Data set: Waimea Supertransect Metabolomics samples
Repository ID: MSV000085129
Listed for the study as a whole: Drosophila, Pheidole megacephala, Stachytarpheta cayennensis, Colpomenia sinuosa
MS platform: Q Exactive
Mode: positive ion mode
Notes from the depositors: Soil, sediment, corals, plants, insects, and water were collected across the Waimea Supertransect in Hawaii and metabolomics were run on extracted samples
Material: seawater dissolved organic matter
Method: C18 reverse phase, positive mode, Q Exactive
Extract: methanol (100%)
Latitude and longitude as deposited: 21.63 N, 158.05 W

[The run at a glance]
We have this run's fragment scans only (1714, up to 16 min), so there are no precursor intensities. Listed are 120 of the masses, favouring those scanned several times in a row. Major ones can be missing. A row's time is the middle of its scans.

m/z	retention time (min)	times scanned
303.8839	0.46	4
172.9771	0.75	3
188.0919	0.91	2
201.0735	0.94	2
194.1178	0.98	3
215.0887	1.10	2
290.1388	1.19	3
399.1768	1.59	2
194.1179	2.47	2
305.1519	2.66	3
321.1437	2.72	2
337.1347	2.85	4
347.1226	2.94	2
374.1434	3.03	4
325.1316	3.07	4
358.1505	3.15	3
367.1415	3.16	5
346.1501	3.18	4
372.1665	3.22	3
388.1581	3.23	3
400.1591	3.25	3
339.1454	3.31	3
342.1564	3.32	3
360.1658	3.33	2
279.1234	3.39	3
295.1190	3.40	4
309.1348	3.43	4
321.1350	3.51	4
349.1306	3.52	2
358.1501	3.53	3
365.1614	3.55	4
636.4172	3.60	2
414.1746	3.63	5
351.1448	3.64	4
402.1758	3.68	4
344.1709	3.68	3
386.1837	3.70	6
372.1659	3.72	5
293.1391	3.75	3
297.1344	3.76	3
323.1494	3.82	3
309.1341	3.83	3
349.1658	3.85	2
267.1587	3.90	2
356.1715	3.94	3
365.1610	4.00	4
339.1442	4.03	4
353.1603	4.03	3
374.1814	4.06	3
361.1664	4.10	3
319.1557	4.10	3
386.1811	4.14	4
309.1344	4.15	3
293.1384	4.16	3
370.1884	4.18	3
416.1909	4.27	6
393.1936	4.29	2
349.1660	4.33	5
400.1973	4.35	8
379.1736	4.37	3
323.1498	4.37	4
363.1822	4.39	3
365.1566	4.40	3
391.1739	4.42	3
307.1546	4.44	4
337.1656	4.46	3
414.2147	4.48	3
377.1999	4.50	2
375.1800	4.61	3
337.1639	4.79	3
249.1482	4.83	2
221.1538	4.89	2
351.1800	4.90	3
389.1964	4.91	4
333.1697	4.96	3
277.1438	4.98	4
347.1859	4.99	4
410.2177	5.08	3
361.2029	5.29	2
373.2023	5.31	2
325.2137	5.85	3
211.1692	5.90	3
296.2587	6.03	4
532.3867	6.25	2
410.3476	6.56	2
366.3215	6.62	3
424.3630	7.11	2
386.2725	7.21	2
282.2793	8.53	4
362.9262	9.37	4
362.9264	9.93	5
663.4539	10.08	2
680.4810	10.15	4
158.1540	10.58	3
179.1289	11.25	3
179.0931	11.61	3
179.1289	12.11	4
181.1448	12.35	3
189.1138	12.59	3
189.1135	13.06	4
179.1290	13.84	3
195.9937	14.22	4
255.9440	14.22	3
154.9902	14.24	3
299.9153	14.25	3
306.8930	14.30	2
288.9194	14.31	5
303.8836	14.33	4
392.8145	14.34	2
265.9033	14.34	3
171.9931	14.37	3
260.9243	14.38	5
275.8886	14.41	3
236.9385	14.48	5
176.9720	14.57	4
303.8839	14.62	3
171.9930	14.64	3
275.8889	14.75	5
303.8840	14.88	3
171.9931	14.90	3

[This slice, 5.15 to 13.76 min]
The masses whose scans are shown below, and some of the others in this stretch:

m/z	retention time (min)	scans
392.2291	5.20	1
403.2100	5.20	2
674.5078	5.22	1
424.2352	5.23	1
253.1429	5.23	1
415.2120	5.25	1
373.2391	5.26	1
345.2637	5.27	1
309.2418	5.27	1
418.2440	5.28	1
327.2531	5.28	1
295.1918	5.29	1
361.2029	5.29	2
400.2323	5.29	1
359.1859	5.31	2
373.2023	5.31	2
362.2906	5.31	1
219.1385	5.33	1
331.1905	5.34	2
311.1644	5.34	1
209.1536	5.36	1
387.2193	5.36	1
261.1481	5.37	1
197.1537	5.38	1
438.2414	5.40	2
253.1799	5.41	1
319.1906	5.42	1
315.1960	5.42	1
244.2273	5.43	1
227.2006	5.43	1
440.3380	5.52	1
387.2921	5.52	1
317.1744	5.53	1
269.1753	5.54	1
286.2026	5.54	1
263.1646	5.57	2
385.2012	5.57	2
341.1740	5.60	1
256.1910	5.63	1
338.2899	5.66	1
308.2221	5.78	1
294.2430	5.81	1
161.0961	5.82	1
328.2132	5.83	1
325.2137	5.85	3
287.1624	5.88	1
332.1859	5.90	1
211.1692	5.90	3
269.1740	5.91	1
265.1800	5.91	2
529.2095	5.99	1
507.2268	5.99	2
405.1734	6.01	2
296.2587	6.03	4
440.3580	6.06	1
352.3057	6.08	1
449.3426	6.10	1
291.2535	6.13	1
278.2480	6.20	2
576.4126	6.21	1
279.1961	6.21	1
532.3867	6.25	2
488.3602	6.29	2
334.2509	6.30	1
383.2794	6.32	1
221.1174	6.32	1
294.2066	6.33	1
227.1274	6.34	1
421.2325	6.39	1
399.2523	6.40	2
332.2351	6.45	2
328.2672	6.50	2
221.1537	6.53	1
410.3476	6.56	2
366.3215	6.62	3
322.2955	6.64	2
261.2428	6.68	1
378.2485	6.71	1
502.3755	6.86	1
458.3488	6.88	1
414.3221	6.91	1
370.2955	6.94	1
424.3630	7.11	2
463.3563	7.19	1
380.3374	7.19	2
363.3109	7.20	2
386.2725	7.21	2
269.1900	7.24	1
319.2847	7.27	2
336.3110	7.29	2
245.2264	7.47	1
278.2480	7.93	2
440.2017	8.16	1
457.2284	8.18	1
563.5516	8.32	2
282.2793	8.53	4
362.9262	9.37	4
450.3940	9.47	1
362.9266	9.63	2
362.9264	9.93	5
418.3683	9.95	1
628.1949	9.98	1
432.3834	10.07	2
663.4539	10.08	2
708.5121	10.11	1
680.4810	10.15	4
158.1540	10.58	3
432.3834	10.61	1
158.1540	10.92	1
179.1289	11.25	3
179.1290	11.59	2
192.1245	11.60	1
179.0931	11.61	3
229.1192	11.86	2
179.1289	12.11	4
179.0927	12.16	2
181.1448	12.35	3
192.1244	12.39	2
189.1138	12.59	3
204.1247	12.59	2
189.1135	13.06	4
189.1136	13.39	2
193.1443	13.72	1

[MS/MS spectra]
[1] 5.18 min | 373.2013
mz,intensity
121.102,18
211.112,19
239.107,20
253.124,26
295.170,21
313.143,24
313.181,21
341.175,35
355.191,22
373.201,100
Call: Ion formula C22H29O5+; adduct and structure open.
Peak assignments:
  m/z 121.102 C9H13+
  m/z 211.112 C15H15O+
  m/z 239.107 C16H15O2+
  m/z 253.124 C17H17O2+
  m/z 295.170 C20H23O2+
  m/z 313.143 C19H21O4+
  m/z 313.181 C20H25O3+
  m/z 341.175 C21H25O4+
  m/z 355.191 C22H27O4+
  m/z 373.201 C22H29O5+ (precursor)

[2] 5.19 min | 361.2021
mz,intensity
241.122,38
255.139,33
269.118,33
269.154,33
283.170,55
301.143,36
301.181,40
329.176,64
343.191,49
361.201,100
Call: Ion formula C21H29O5+; adduct and structure open.
Peak assignments:
  m/z 255.139 C17H19O2+
  m/z 269.154 C18H21O2+
  m/z 283.170 C19H23O2+
  m/z 301.143 C18H21O4+
  m/z 301.181 C19H25O3+
  m/z 329.176 C20H25O4+
  m/z 343.191 C21H27O4+
  m/z 361.201 C21H29O5+ (precursor)

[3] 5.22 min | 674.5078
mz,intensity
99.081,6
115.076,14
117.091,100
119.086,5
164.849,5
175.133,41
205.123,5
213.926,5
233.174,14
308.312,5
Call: Tentatively PPG (11), CC(O)COC(C)COC(C)COC(C)COC(C)COC(C)COC(C)COC(C)COC(C)COC(C)COC(C)CO (C33H68O12, [M+NH4]+).
Peak assignments:
  m/z 99.081 C6H11O+
  m/z 115.076 C6H11O2+
  m/z 117.091 C6H13O2+
  m/z 119.086 C9H11+
  m/z 175.133 C9H19O3+
  m/z 205.123 C13H17O2+
Candidates for C33H68O12 [M+NH4]+, with the chance of each:
  69% PPG (11), CC(O)COC(C)COC(C)COC(C)COC(C)COC(C)COC(C)COC(C)COC(C)COC(C)COC(C)CO
  31% other

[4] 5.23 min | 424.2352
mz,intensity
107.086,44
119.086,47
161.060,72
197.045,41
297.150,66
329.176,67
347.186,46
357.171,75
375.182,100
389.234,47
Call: Likely formula C22H30O7 ([M+NH4]+, ion C22H34NO7+).
Peak assignments:
  m/z 107.086 C8H11+
  m/z 119.086 C9H11+
  m/z 161.060 C10H9O2+
  m/z 197.045 C9H9O5+
  m/z 297.150 C19H21O3+
  m/z 329.176 C20H25O4+
  m/z 347.186 C20H27O5+
  m/z 357.171 C21H25O5+
  m/z 375.182 C21H27O6+

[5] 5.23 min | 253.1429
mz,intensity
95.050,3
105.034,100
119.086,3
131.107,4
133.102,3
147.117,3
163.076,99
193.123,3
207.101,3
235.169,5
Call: Likely formula C14H20O4 ([M+H]+, ion C14H21O4+).
Peak assignments:
  m/z 105.034 C7H5O+
  m/z 163.076 C10H11O2+
Candidates for C14H20O4 [M+H]+, with the chance of each:
  9% 1-(1-methoxypropan-2-yloxy)propan-2-yl benzoate, COCC(C)OCC(C)OC(=O)c1ccccc1
  7% 3-(3-methoxypropoxy)propyl benzoate, COCCCOCCCOC(=O)c1ccccc1
  5% 2-(2-methoxypropoxy)propyl benzoate, COC(C)COC(C)COC(=O)c1ccccc1
  79% other

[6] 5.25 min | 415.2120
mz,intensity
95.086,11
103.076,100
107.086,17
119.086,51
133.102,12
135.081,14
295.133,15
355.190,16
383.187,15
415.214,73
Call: Ion formula probably C24H31O6+.
Peak assignments:
  m/z 95.086 C7H11+
  m/z 103.076 C5H11O2+
  m/z 107.086 C8H11+
  m/z 119.086 C9H11+
  m/z 133.102 C10H13+
  m/z 135.081 C9H11O+
  m/z 295.133 C19H19O3+
  m/z 355.190 C22H27O4+
  m/z 383.187 C23H27O5+
  m/z 415.214 C24H31O6+ (precursor)

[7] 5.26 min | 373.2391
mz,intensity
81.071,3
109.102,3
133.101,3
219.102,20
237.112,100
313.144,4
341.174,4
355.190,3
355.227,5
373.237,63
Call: Ion formula probably C23H33O4+.
Peak assignments:
  m/z 219.102 C13H15O3+
  m/z 237.112 C13H17O4+
  m/z 355.227 C23H31O3+
  m/z 373.237 C23H33O4+ (precursor)

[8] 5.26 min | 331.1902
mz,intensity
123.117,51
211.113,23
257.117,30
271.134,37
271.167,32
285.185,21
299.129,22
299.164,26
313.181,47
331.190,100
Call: Ion formula C20H27O4+; adduct and structure open.
Peak assignments:
  m/z 123.117 C9H15+
  m/z 211.113 C15H15O+
  m/z 257.117 C16H17O3+
  m/z 271.134 C17H19O3+
  m/z 285.185 C19H25O2+
  m/z 299.164 C19H23O3+
  m/z 313.181 C20H25O3+
  m/z 331.190 C20H27O4+ (precursor)

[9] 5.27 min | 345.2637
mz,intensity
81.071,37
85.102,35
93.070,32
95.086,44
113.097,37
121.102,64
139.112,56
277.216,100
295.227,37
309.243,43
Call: Tentatively the lipid FA 18:1;O3 methyl ester (C19H36O5, [M+H]+).
Peak assignments:
  m/z 81.071 C6H9+
  m/z 85.102 C6H13+
  m/z 93.070 C7H9+
  m/z 95.086 C7H11+
  m/z 113.097 C7H13O+
  m/z 121.102 C9H13+
  m/z 139.112 C9H15O+
  m/z 277.216 C18H29O2+
  m/z 295.227 C18H31O3+
  m/z 309.243 C19H33O3+

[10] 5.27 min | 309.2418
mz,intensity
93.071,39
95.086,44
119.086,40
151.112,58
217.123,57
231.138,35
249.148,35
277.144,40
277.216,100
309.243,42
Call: Elutes with scan 9, and together they fit one molecule, C19H36O5, as [M+H]+ there and [M+H-2H2O]+ here. That would make the ion C19H33O3+.
Peak assignments:
  m/z 93.071 C7H9+
  m/z 95.086 C7H11+
  m/z 119.086 C9H11+
  m/z 151.112 C10H15O+
  m/z 277.216 C18H29O2+
  m/z 309.243 C19H33O3+ (precursor)

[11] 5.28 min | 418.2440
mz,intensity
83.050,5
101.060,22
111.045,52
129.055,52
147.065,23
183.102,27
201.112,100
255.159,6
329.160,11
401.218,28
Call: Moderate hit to (AA-BD)2 cylic, O=C1CCCCC(=O)OCCCCOC(=O)CCCCC(=O)OCCCCO1; C20H32O8 as [M+NH4]+. The formula is firmer than the structure.
Peak assignments:
  m/z 83.050 C5H7O+
  m/z 101.060 C5H9O2+
  m/z 111.045 C6H7O2+
  m/z 129.055 C6H9O3+
  m/z 147.065 C6H11O4+
  m/z 183.102 C10H15O3+
  m/z 201.112 C10H17O4+
  m/z 255.159 C14H23O4+
  m/z 401.218 C20H33O8+

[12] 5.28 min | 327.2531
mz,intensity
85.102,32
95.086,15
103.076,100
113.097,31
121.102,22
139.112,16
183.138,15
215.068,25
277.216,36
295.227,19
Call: Likely formula C19H34O4 ([M+H]+, ion C19H35O4+).
Peak assignments:
  m/z 85.102 C6H13+
  m/z 95.086 C7H11+
  m/z 103.076 C5H11O2+
  m/z 113.097 C7H13O+
  m/z 121.102 C9H13+
  m/z 139.112 C9H15O+
  m/z 183.138 C11H19O2+
  m/z 277.216 C18H29O2+
  m/z 295.227 C18H31O3+

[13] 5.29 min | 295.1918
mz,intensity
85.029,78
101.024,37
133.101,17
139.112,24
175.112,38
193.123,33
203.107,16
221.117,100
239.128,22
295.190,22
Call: Likely formula C17H26O4 ([M+H]+, ion C17H27O4+).
Peak assignments:
  m/z 85.029 C4H5O2+
  m/z 101.024 C4H5O3+
  m/z 133.101 C10H13+
  m/z 139.112 C9H15O+
  m/z 175.112 C12H15O+
  m/z 193.123 C12H17O2+
  m/z 221.117 C13H17O3+
  m/z 239.128 C13H19O4+
  m/z 295.190 C17H27O4+ (precursor)

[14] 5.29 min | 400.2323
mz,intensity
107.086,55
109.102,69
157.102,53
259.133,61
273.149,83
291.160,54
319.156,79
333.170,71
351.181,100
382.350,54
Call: Ion formula probably C20H34NO7+. Another ion of the same compound would help confirm this.
Peak assignments:
  m/z 107.086 C8H11+
  m/z 109.102 C8H13+
  m/z 157.102 C12H13+
  m/z 273.149 C17H21O3+
  m/z 291.160 C17H23O4+
  m/z 319.156 C18H23O5+
  m/z 333.170 C19H25O5+
  m/z 351.181 C19H27O6+

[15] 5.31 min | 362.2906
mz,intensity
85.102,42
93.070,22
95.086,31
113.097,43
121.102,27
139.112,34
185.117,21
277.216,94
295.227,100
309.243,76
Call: Comes out with scan 9, and the two masses fit one molecule, C19H36O5, as [M+H]+ there and [M+NH4]+ here. Tentatively the lipid FA 18:1;O3 methyl ester (C19H36O5, [M+NH4]+).
Peak assignments:
  m/z 85.102 C6H13+
  m/z 93.070 C7H9+
  m/z 95.086 C7H11+
  m/z 113.097 C7H13O+
  m/z 121.102 C9H13+
  m/z 139.112 C9H15O+
  m/z 185.117 C10H17O3+
  m/z 277.216 C18H29O2+
  m/z 295.227 C18H31O3+
  m/z 309.243 C19H33O3+

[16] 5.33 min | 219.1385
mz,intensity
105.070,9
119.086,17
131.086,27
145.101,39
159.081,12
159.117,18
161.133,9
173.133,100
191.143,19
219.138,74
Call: Ion formula C14H19O2+; adduct and structure open.
Peak assignments:
  m/z 105.070 C8H9+
  m/z 119.086 C9H11+
  m/z 131.086 C10H11+
  m/z 145.101 C11H13+
  m/z 159.081 C11H11O+
  m/z 159.117 C12H15+
  m/z 161.133 C12H17+
  m/z 173.133 C13H17+
  m/z 191.143 C13H19O+
  m/z 219.138 C14H19O2+ (precursor)

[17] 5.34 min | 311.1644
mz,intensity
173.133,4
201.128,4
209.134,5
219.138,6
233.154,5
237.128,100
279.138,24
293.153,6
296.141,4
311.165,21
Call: Ion formula C20H23O3+; adduct and structure open.
Peak assignments:
  m/z 173.133 C13H17+
  m/z 201.128 C14H17O+
  m/z 209.134 C16H17+
  m/z 219.138 C14H19O2+
  m/z 237.128 C17H17O+
  m/z 279.138 C19H19O2+
  m/z 293.153 C20H21O2+
  m/z 311.165 C20H23O3+ (precursor)

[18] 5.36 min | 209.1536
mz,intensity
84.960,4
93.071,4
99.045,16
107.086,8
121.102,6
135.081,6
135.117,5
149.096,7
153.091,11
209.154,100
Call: Ion formula C13H21O2+; adduct and structure open.
Peak assignments:
  m/z 93.071 C7H9+
  m/z 99.045 C5H7O2+
  m/z 107.086 C8H11+
  m/z 121.102 C9H13+
  m/z 135.081 C9H11O+
  m/z 135.117 C10H15+
  m/z 149.096 C10H13O+
  m/z 153.091 C9H13O2+
  m/z 209.154 C13H21O2+ (precursor)

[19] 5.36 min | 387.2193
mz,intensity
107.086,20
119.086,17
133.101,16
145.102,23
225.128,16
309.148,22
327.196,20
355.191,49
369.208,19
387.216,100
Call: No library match. No confident formula. Fragments with one fitting formula: 145.102 C11H13+, 133.101 C10H13+, 119.086 C9H11+, 107.086 C8H11+.

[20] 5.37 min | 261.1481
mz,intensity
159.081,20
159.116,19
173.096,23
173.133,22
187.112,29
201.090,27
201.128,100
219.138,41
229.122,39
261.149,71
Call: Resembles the [M+H-2H2O]+ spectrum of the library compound (C=C1C(=O)OC2C1CCC(C)C(CCC(=O)O)C2(C)O, m/z 247.1329); the precursor differs by +CH2. (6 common, 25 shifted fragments) That gives C16H21O3+. The link is tentative.
Peak assignments:
  m/z 159.081 C11H11O+
  m/z 173.096 C12H13O+
  m/z 173.133 C13H17+
  m/z 187.112 C13H15O+
  m/z 201.128 C14H17O+
  m/z 219.138 C14H19O2+
  m/z 229.122 C15H17O2+
  m/z 261.149 C16H21O3+ (precursor)

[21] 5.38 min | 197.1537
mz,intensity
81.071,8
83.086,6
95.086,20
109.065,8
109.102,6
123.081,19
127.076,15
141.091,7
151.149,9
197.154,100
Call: Ion formula C12H21O2+; adduct and structure open.
Peak assignments:
  m/z 81.071 C6H9+
  m/z 83.086 C6H11+
  m/z 95.086 C7H11+
  m/z 109.065 C7H9O+
  m/z 109.102 C8H13+
  m/z 123.081 C8H11O+
  m/z 127.076 C7H11O2+
  m/z 141.091 C8H13O2+
  m/z 151.149 C11H19+
  m/z 197.154 C12H21O2+ (precursor)

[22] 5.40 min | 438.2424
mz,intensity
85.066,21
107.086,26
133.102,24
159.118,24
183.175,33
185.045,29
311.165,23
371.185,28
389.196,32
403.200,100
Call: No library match. No confident formula. Fragments with one fitting formula: 159.118 C12H15+, 133.102 C10H13+, 107.086 C8H11+, 85.066 C5H9O+.

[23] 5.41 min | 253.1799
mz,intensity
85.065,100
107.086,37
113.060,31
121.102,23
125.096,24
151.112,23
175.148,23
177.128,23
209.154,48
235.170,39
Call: Likely formula C15H24O3 ([M+H]+, ion C15H25O3+).
Peak assignments:
  m/z 85.065 C5H9O+
  m/z 107.086 C8H11+
  m/z 113.060 C6H9O2+
  m/z 121.102 C9H13+
  m/z 125.096 C8H13O+
  m/z 151.112 C10H15O+
  m/z 175.148 C13H19+
  m/z 177.128 C12H17O+
  m/z 209.154 C13H21O2+
  m/z 235.170 C15H23O2+

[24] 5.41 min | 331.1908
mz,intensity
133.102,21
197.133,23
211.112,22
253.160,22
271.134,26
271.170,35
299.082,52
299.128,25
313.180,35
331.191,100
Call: Ion formula C20H27O4+; adduct and structure open.
Peak assignments:
  m/z 133.102 C10H13+
  m/z 197.133 C15H17+
  m/z 211.112 C15H15O+
  m/z 253.160 C18H21O+
  m/z 271.134 C17H19O3+
  m/z 271.170 C18H23O2+
  m/z 313.180 C20H25O3+
  m/z 331.191 C20H27O4+ (precursor)

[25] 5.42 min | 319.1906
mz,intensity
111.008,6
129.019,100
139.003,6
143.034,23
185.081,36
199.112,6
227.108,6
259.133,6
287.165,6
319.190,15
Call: Ion formula C19H27O4+; adduct and structure open.
Peak assignments:
  m/z 111.008 C5H3O3+
  m/z 129.019 C5H5O4+
  m/z 143.034 C6H7O4+
  m/z 185.081 C9H13O4+
  m/z 199.112 C14H15O+
  m/z 287.165 C18H23O3+
  m/z 319.190 C19H27O4+ (precursor)

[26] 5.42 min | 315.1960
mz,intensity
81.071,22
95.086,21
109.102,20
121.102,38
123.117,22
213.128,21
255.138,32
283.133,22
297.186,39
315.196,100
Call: Ion formula C20H27O3+; adduct and structure open.
Peak assignments:
  m/z 81.071 C6H9+
  m/z 95.086 C7H11+
  m/z 109.102 C8H13+
  m/z 121.102 C9H13+
  m/z 123.117 C9H15+
  m/z 213.128 C15H17O+
  m/z 255.138 C17H19O2+
  m/z 297.186 C20H25O2+
  m/z 315.196 C20H27O3+ (precursor)

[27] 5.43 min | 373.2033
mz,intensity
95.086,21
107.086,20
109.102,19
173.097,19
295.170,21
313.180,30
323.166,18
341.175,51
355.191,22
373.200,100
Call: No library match. No confident formula. Fragments with one fitting formula: 109.102 C8H13+, 107.086 C8H11+, 95.086 C7H11+.

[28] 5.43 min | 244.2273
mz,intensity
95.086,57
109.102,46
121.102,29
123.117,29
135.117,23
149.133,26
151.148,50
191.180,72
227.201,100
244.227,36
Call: Ion formula C14H30NO2+; adduct and structure open.
Peak assignments:
  m/z 95.086 C7H11+
  m/z 109.102 C8H13+
  m/z 121.102 C9H13+
  m/z 123.117 C9H15+
  m/z 149.133 C11H17+
  m/z 151.148 C11H19+
  m/z 191.180 C14H23+
  m/z 227.201 C14H27O2+
  m/z 244.227 C14H30NO2+ (precursor)

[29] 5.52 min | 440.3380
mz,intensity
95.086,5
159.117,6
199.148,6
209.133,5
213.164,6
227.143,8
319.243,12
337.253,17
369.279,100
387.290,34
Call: C25H42O5, [M+NH4]+: Cholic Acid, Methyl Ester or an isomer (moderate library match). C1(C(C)CCC(=O)OC)CCC2C3C(O)CC4CC(O)CCC4(C)C3CC(O)C12C.
Peak assignments:
  m/z 159.117 C12H15+
  m/z 199.148 C15H19+
  m/z 209.133 C16H17+
  m/z 213.164 C16H21+
  m/z 337.253 C24H33O+
  m/z 369.279 C25H37O2+
  m/z 387.290 C25H39O3+

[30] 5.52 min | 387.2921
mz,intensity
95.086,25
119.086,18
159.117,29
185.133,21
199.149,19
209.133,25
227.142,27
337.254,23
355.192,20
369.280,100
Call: [M+H-2H2O]+ of C25H42O5; probably Cholic Acid, Methyl Ester, COC(=O)CCC(C)C1CCC2C3C(O)CC4CC(O)CCC4(C)C3CC(O)C12C or a near isomer.
Peak assignments:
  m/z 95.086 C7H11+
  m/z 119.086 C9H11+
  m/z 159.117 C12H15+
  m/z 185.133 C14H17+
  m/z 199.149 C15H19+
  m/z 209.133 C16H17+
  m/z 337.254 C24H33O+
  m/z 369.280 C25H37O2+
Candidates for C25H42O5 [M+H-2H2O]+, with the chance of each:
  11% Cholic Acid, Methyl Ester, COC(=O)CCC(C)C1CCC2C3C(O)CC4CC(O)CCC4(C)C3CC(O)C12C
  89% other

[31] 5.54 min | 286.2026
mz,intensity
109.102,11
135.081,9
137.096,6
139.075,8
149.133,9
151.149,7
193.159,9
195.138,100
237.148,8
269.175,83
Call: Likely formula C15H24O4 ([M+NH4]+, ion C15H28NO4+).
Peak assignments:
  m/z 109.102 C8H13+
  m/z 135.081 C9H11O+
  m/z 137.096 C9H13O+
  m/z 139.075 C8H11O2+
  m/z 149.133 C11H17+
  m/z 151.149 C11H19+
  m/z 193.159 C13H21O+
  m/z 195.138 C12H19O2+
  m/z 269.175 C15H25O4+

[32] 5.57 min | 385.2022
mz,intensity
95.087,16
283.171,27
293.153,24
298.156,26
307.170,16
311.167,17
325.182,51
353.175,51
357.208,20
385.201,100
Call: Ion formula probably C23H29O5+. This scan alone may not settle the call.
Peak assignments:
  m/z 95.087 C7H11+
  m/z 283.171 C19H23O2+
  m/z 298.156 C19H22O3+•
  m/z 307.170 C21H23O2+
  m/z 311.167 C20H23O3+
  m/z 325.182 C21H25O3+
  m/z 353.175 C22H25O4+
  m/z 357.208 C22H29O4+
  m/z 385.201 C23H29O5+ (precursor)

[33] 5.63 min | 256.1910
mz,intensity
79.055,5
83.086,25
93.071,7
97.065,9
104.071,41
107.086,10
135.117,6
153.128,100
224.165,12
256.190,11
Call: Likely formula C14H25NO3 ([M+H]+, ion C14H26NO3+).
Peak assignments:
  m/z 79.055 C6H7+
  m/z 83.086 C6H11+
  m/z 93.071 C7H9+
  m/z 97.065 C6H9O+
  m/z 104.071 C4H10NO2+
  m/z 107.086 C8H11+
  m/z 135.117 C10H15+
  m/z 153.128 C10H17O+
  m/z 224.165 C13H22NO2+
  m/z 256.190 C14H26NO3+ (precursor)
Candidates for C14H25NO3 [M+H]+, with the chance of each:
  15% CCCCCCCC=CC(=O)NC(C)C(=O)OC (in silico)
  85% other

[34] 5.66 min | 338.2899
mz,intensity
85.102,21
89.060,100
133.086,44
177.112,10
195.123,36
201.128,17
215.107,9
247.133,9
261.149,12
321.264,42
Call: Likely formula C17H36O5 ([M+NH4]+, ion C17H40NO5+). Class: Organooxygen compounds.
Peak assignments:
  m/z 85.102 C6H13+
  m/z 195.123 C8H19O5+
  m/z 321.264 C17H37O5+
Candidates for C17H36O5 [M+NH4]+, with the chance of each:
  34% 2-[2-[2-(2-nonoxyethoxy)ethoxy]ethoxy]ethanol, CCCCCCCCCOCCOCCOCCOCCO
  6% 2-[2-[2-[2-(7-methyloctoxy)ethoxy]ethoxy]ethoxy]ethanol, CC(C)CCCCCCOCCOCCOCCOCCO
  60% other

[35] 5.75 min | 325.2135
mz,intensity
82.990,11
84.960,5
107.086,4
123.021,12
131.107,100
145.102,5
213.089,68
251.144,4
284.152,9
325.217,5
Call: Ion formula probably C15H34O5P+.
Peak assignments:
  m/z 82.990 H4O3P+
  m/z 107.086 C8H11+
  m/z 123.021 C3H8O3P+
  m/z 131.107 C7H15O2+
  m/z 145.102 C11H13+
  m/z 213.089 C7H18O5P+
  m/z 325.217 C15H34O5P+ (precursor)

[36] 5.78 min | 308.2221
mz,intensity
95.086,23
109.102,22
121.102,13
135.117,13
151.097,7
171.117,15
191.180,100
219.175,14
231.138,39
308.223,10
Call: Ion formula C18H30NO3+; adduct and structure open.
Peak assignments:
  m/z 95.086 C7H11+
  m/z 109.102 C8H13+
  m/z 121.102 C9H13+
  m/z 135.117 C10H15+
  m/z 191.180 C14H23+
  m/z 219.175 C15H23O+
  m/z 231.138 C15H19O2+
  m/z 308.223 C18H30NO3+ (precursor)

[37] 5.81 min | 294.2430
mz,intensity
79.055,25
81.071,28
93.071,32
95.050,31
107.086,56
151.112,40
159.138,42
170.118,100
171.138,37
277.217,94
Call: Ion formula C18H32NO2+; adduct and structure open.
Peak assignments:
  m/z 79.055 C6H7+
  m/z 81.071 C6H9+
  m/z 93.071 C7H9+
  m/z 95.050 C6H7O+
  m/z 107.086 C8H11+
  m/z 151.112 C10H15O+
  m/z 159.138 C9H19O2+
  m/z 170.118 C9H16NO2+
  m/z 171.138 C10H19O2+
  m/z 277.217 C18H29O2+

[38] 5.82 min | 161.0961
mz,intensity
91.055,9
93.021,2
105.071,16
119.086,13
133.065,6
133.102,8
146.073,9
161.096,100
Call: Ion formula C11H13O+; adduct and structure open.
Peak assignments:
  m/z 91.055 C7H7+
  m/z 105.071 C8H9+
  m/z 119.086 C9H11+
  m/z 133.065 C9H9O+
  m/z 133.102 C10H13+
  m/z 146.073 C10H10O+•
  m/z 161.096 C11H13O+ (precursor)

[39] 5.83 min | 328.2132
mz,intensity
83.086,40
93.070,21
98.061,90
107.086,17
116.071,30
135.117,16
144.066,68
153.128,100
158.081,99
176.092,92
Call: Ion formula C17H30NO5+; adduct and structure open. Class: Carboxylic acids and derivatives.
Peak assignments:
  m/z 83.086 C6H11+
  m/z 93.070 C7H9+
  m/z 98.061 C5H8NO+
  m/z 107.086 C8H11+
  m/z 116.071 C5H10NO2+
  m/z 135.117 C10H15+
  m/z 144.066 C6H10NO3+
  m/z 153.128 C10H17O+
  m/z 158.081 C7H12NO3+
  m/z 176.092 C7H14NO4+

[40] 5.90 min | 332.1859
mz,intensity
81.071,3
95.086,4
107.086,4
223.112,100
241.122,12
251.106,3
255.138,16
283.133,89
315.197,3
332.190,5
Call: Likely formula C19H22O4 ([M+NH4]+, ion C19H26NO4+).
Peak assignments:
  m/z 223.112 C16H15O+
  m/z 241.122 C16H17O2+
  m/z 255.138 C17H19O2+
  m/z 283.133 C18H19O3+
  m/z 332.190 C19H26NO4+ (precursor)

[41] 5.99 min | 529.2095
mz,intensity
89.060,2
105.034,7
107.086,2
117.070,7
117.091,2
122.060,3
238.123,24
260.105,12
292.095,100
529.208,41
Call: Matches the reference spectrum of Asperphenamate. Formula C32H30N2O4, ion [M+Na]+, structure c1ccccc1CC(NC(=O)c1ccccc1)C(=O)OCC(Cc1ccccc1)NC(=O)c1ccccc1. Isomers are not excluded.
Peak assignments:
  m/z 105.034 C7H5O+ benzoyl
  m/z 117.070 C9H9+
  m/z 122.060 C7H8NO+ from *NC(=O)c1ccccc1
  m/z 238.123 C16H16NO+ from *CC(Cc1ccccc1)NC(=O)c1ccccc1
  m/z 260.105 C16H15NNaO+
  m/z 292.095 C16H15NNaO3+
  m/z 529.208 C32H30N2NaO4+ (precursor)

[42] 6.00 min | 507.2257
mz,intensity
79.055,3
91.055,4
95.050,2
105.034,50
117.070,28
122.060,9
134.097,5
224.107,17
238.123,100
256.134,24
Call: Appears at about the same time as scan 41, and together they fit one molecule, C32H30N2O4, as [M+Na]+ there and [M+H]+ here. Asperphenamate, C32H30N2O4, [M+H]+, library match (level 2). SMILES O=C(NC(COC(=O)C(Cc1ccccc1)NC(=O)c1ccccc1)Cc1ccccc1)c1ccccc1.
Peak assignments:
  m/z 79.055 C6H7+ from *c1ccccc1
  m/z 91.055 C7H7+ benzyl/tropylium
  m/z 95.050 C6H7O+
  m/z 105.034 C7H5O+ benzoyl
  m/z 117.070 C9H9+
  m/z 122.060 C7H8NO+ from *NC(=O)c1ccccc1
  m/z 134.097 C9H12N+
  m/z 224.107 C15H14NO+ from *C(Cc1ccccc1)NC(=O)c1ccccc1
  m/z 238.123 C16H16NO+ from *CC(Cc1ccccc1)NC(=O)c1ccccc1
  m/z 256.134 C16H18NO2+

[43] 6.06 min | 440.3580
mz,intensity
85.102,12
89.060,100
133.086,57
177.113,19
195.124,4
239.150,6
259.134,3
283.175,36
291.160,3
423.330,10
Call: Likely formula C22H46O7 ([M+NH4]+, ion C22H50NO7+).
Peak assignments:
  m/z 85.102 C6H13+
  m/z 89.060 C4H9O2+
  m/z 133.086 C6H13O3+
  m/z 177.113 C8H17O4+
  m/z 195.124 C8H19O5+
  m/z 239.150 C10H23O6+
  m/z 283.175 C12H27O7+
Candidates for C22H46O7 [M+NH4]+, with the chance of each:
  44% CCCCCCCCCCOCCOCCOCCOCCOCCOCCO
  5% CC(C)CCCCCCCOCCOCCOCCOCCOCCOCCO
  51% other

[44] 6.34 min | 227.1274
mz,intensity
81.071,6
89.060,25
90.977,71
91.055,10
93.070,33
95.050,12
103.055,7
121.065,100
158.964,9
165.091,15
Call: Tentatively 2-[2-(2-phenoxyethoxy)ethoxy]ethanol, OCCOCCOCCOc1ccccc1 (C12H18O4, [M+H]+).
Peak assignments:
  m/z 81.071 C6H9+
  m/z 89.060 C4H9O2+
  m/z 91.055 C7H7+
  m/z 93.070 C7H9+
  m/z 95.050 C6H7O+
  m/z 103.055 C8H7+
  m/z 121.065 C8H9O+
Candidates for C12H18O4 [M+H]+, with the chance of each:
  63% 2-[2-(2-phenoxyethoxy)ethoxy]ethanol, OCCOCCOCCOc1ccccc1
  37% other

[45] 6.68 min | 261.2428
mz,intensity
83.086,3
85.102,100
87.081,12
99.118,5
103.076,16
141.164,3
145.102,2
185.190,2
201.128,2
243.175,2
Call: Likely formula C15H32O3 ([M+H]+, ion C15H33O3+).
Peak assignments:
  m/z 85.102 C6H13+
  m/z 87.081 C5H11O+
  m/z 99.118 C7H15+
  m/z 103.076 C5H11O2+
Candidates for C15H32O3 [M+H]+, with the chance of each:
  12% CCCCCCCCCCOCCOCC(C)O (in silico)
  88% other

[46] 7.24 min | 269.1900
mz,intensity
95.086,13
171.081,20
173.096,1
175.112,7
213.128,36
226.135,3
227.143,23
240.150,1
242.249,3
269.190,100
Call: Ion formula C19H25O+; adduct and structure open.
Peak assignments:
  m/z 95.086 C7H11+
  m/z 171.081 C12H11O+
  m/z 175.112 C12H15O+
  m/z 213.128 C15H17O+
  m/z 227.143 C16H19O+
  m/z 269.190 C19H25O+ (precursor)

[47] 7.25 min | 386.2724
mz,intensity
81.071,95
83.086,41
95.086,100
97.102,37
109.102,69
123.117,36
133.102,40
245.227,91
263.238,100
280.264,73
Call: Best formula C21H39NO3S as [M+H]+; not identified further.
Peak assignments:
  m/z 81.071 C6H9+
  m/z 83.086 C6H11+
  m/z 95.086 C7H11+
  m/z 97.102 C7H13+
  m/z 109.102 C8H13+
  m/z 123.117 C9H15+
  m/z 133.102 C10H13+
  m/z 245.227 C18H29+
  m/z 263.238 C18H31O+
  m/z 280.264 C18H34NO+

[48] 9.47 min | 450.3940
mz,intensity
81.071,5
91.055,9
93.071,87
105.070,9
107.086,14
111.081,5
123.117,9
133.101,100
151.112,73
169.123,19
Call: Ion formula C28H52NO3+; adduct and structure open.
Peak assignments:
  m/z 81.071 C6H9+
  m/z 91.055 C7H7+
  m/z 93.071 C7H9+
  m/z 105.070 C8H9+
  m/z 107.086 C8H11+
  m/z 111.081 C7H11O+
  m/z 123.117 C9H15+
  m/z 133.101 C10H13+
  m/z 151.112 C10H15O+
  m/z 169.123 C10H17O2+

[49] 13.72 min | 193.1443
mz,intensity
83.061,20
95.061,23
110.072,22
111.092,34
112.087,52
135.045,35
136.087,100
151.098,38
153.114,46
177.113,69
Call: Ion formula probably C10H17N4+.
Peak assignments:
  m/z 83.061 C4H7N2+
  m/z 95.061 C5H7N2+
  m/z 110.072 C5H8N3+
  m/z 111.092 C6H11N2+
  m/z 112.087 C5H10N3+
  m/z 136.087 C7H10N3+
  m/z 151.098 C7H11N4+
  m/z 153.114 C7H13N4+

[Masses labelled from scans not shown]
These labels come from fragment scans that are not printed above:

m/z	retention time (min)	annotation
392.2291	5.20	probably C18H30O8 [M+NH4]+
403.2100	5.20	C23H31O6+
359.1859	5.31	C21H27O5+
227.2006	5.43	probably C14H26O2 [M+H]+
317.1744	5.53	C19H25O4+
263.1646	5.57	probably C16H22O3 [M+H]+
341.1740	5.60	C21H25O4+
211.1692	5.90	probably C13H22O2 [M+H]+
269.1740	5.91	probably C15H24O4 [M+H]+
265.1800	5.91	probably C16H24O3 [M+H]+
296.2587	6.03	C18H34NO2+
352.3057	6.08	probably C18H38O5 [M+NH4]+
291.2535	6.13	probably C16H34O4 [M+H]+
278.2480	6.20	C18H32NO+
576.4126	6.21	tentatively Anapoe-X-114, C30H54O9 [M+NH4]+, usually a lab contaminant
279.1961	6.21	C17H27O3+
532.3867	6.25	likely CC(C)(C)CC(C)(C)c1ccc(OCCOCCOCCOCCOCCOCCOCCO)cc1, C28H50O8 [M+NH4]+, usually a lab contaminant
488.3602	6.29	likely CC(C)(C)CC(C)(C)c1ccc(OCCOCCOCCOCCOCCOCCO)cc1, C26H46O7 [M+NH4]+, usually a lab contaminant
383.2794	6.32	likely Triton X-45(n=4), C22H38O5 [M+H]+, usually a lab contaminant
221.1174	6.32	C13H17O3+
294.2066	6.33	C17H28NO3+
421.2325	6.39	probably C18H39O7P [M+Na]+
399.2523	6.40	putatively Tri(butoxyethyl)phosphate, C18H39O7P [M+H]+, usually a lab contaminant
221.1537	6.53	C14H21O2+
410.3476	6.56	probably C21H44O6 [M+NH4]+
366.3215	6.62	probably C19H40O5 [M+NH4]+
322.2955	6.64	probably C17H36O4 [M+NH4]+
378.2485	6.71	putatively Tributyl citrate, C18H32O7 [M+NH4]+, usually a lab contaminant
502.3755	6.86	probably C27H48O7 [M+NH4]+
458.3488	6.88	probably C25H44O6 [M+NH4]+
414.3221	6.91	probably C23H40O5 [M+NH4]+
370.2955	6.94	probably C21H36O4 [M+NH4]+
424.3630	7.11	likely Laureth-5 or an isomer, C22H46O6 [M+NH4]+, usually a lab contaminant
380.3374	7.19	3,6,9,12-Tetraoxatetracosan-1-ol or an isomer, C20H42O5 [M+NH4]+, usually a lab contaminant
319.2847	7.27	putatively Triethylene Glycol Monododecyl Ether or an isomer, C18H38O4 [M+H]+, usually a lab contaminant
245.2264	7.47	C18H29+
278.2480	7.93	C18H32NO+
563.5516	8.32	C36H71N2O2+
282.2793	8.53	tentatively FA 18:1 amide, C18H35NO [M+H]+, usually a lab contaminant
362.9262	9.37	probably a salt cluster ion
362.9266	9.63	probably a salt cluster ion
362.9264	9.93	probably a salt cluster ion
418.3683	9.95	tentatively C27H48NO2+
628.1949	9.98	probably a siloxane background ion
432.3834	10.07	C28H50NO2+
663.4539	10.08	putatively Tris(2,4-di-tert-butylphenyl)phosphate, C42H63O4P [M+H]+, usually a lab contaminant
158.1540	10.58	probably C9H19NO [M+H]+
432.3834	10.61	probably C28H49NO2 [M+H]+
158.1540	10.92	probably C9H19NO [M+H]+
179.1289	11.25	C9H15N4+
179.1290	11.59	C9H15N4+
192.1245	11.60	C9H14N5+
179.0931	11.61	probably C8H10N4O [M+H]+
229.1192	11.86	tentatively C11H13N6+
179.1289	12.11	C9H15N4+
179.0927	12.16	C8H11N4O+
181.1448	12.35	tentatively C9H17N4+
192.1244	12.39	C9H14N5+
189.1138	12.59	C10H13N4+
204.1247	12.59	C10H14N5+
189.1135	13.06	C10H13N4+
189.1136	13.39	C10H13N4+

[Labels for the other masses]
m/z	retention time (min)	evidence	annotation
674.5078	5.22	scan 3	tentatively PPG (11), C33H68O12 [M+NH4]+, usually a lab contaminant
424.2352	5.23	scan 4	probably C22H30O7 [M+NH4]+
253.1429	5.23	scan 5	probably C14H20O4 [M+H]+
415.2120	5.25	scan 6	tentatively C24H31O6+
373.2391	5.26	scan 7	tentatively C23H33O4+
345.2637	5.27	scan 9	tentatively FA 18:1;O3 methyl ester, C19H36O5 [M+H]+
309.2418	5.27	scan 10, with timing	probably [M+H-2H2O]+ of the molecule that gives 345.2637 (tentatively FA 18:1;O3 methyl ester)
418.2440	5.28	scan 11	tentatively (AA-BD)2 cylic or an isomer, C20H32O8 [M+NH4]+, usually a lab contaminant
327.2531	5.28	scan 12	probably C19H34O4 [M+H]+
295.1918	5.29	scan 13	probably C17H26O4 [M+H]+
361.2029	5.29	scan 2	C21H29O5+
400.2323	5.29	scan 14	tentatively C20H34NO7+
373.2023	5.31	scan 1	C22H29O5+
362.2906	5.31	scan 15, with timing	probably [M+NH4]+ of the molecule that gives 345.2637 (tentatively FA 18:1;O3 methyl ester)
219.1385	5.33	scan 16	C14H19O2+
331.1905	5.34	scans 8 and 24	C20H27O4+
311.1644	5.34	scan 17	C20H23O3+
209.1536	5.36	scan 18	C13H21O2+
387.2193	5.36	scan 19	unknown
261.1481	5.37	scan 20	C16H21O3+
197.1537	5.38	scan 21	C12H21O2+
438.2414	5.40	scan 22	unknown
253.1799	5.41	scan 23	probably C15H24O3 [M+H]+
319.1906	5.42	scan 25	C19H27O4+
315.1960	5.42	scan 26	C20H27O3+
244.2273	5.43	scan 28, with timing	probably [M+NH4]+ of the molecule that gives 227.2006 (C14H26O2)
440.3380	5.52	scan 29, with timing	probably [M+NH4]+ of the molecule that gives 387.2921 (likely Cholic Acid, Methyl Ester or an isomer)
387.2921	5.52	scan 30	likely Cholic Acid, Methyl Ester or an isomer, C25H42O5 [M+H-2H2O]+
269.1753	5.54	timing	probably [M+H]+ of the molecule that gives 286.2026 (C15H24O4)
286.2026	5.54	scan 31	probably C15H24O4 [M+NH4]+
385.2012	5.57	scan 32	tentatively C23H29O5+
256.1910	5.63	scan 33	probably C14H25NO3 [M+H]+
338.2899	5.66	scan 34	probably C17H36O5 [M+NH4]+
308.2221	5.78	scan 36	C18H30NO3+
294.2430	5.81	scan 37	C18H32NO2+
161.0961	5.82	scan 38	C11H13O+
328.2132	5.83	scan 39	C17H30NO5+
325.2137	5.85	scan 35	tentatively C15H34O5P+
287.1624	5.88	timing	probably [M+Na]+ of the molecule that gives 265.1800 (C16H24O3)
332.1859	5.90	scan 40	probably C19H22O4 [M+NH4]+
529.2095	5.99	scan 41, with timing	probably [M+Na]+ of the molecule that gives 507.2268 (putatively Asperphenamate)
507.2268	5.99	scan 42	putatively Asperphenamate, C32H30N2O4 [M+H]+
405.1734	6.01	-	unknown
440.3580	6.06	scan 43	probably C22H46O7 [M+NH4]+
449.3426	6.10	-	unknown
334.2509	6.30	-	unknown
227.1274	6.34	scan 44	tentatively 2-[2-(2-phenoxyethoxy)ethoxy]ethanol, C12H18O4 [M+H]+, usually a lab contaminant
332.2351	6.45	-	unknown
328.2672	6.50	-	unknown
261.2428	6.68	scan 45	probably C15H32O3 [M+H]+
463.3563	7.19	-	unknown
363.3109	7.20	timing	probably [M+H]+ of the molecule that gives 380.3374 (3,6,9,12-Tetraoxatetracosan-1-ol or an isomer), usually a lab contaminant
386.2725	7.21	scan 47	probably C21H39NO3S [M+H]+
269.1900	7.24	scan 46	C19H25O+
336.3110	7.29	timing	probably [M+NH4]+ of the molecule that gives 319.2847 (putatively Triethylene Glycol Monododecyl Ether or an isomer), usually a lab contaminant
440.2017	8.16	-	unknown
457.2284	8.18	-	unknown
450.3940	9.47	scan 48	C28H52NO3+
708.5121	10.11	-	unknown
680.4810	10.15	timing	probably [M+NH4]+ of the molecule that gives 663.4539 (putatively Tris(2,4-di-tert-butylphenyl)phosphate), usually a lab contaminant
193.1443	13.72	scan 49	tentatively C10H17N4+

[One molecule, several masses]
- At 5.27 min, 3 masses probably come from one molecule, tentatively FA 18:1;O3 methyl ester (C19H36O5): 345.2637 [M+H]+, 362.2906 [M+NH4]+ and 309.2418 [M+H-2H2O]+.
- At 5.43 min, 2 masses probably come from one molecule, C14H26O2: 227.2006 [M+H]+ and 244.2273 [M+NH4]+.
- At 5.52 min, 2 masses probably come from one molecule, likely Cholic Acid, Methyl Ester or an isomer (C25H42O5): 387.2921 [M+H-2H2O]+ and 440.3380 [M+NH4]+.
- At 5.54 min, 2 masses probably come from one molecule, C15H24O4: 286.2026 [M+NH4]+ and 269.1753 [M+H]+.
- At 5.91 min, 2 masses probably come from one molecule, C16H24O3: 265.1800 [M+H]+ and 287.1624 [M+Na]+.
- At 5.99 min, 2 masses probably come from one molecule, putatively Asperphenamate (C32H30N2O4): 507.2268 [M+H]+ and 529.2095 [M+Na]+.
- At 7.19 min, 2 masses probably come from one molecule, 3,6,9,12-Tetraoxatetracosan-1-ol or an isomer (C20H42O5), usually a lab contaminant: 380.3374 [M+NH4]+ and 363.3109 [M+H]+.
- At 7.27 min, 2 masses probably come from one molecule, putatively Triethylene Glycol Monododecyl Ether or an isomer (C18H38O4), usually a lab contaminant: 319.2847 [M+H]+ and 336.3110 [M+NH4]+.
- At 10.08 min, 2 masses probably come from one molecule, putatively Tris(2,4-di-tert-butylphenyl)phosphate (C42H63O4P), usually a lab contaminant: 663.4539 [M+H]+ and 680.4810 [M+NH4]+.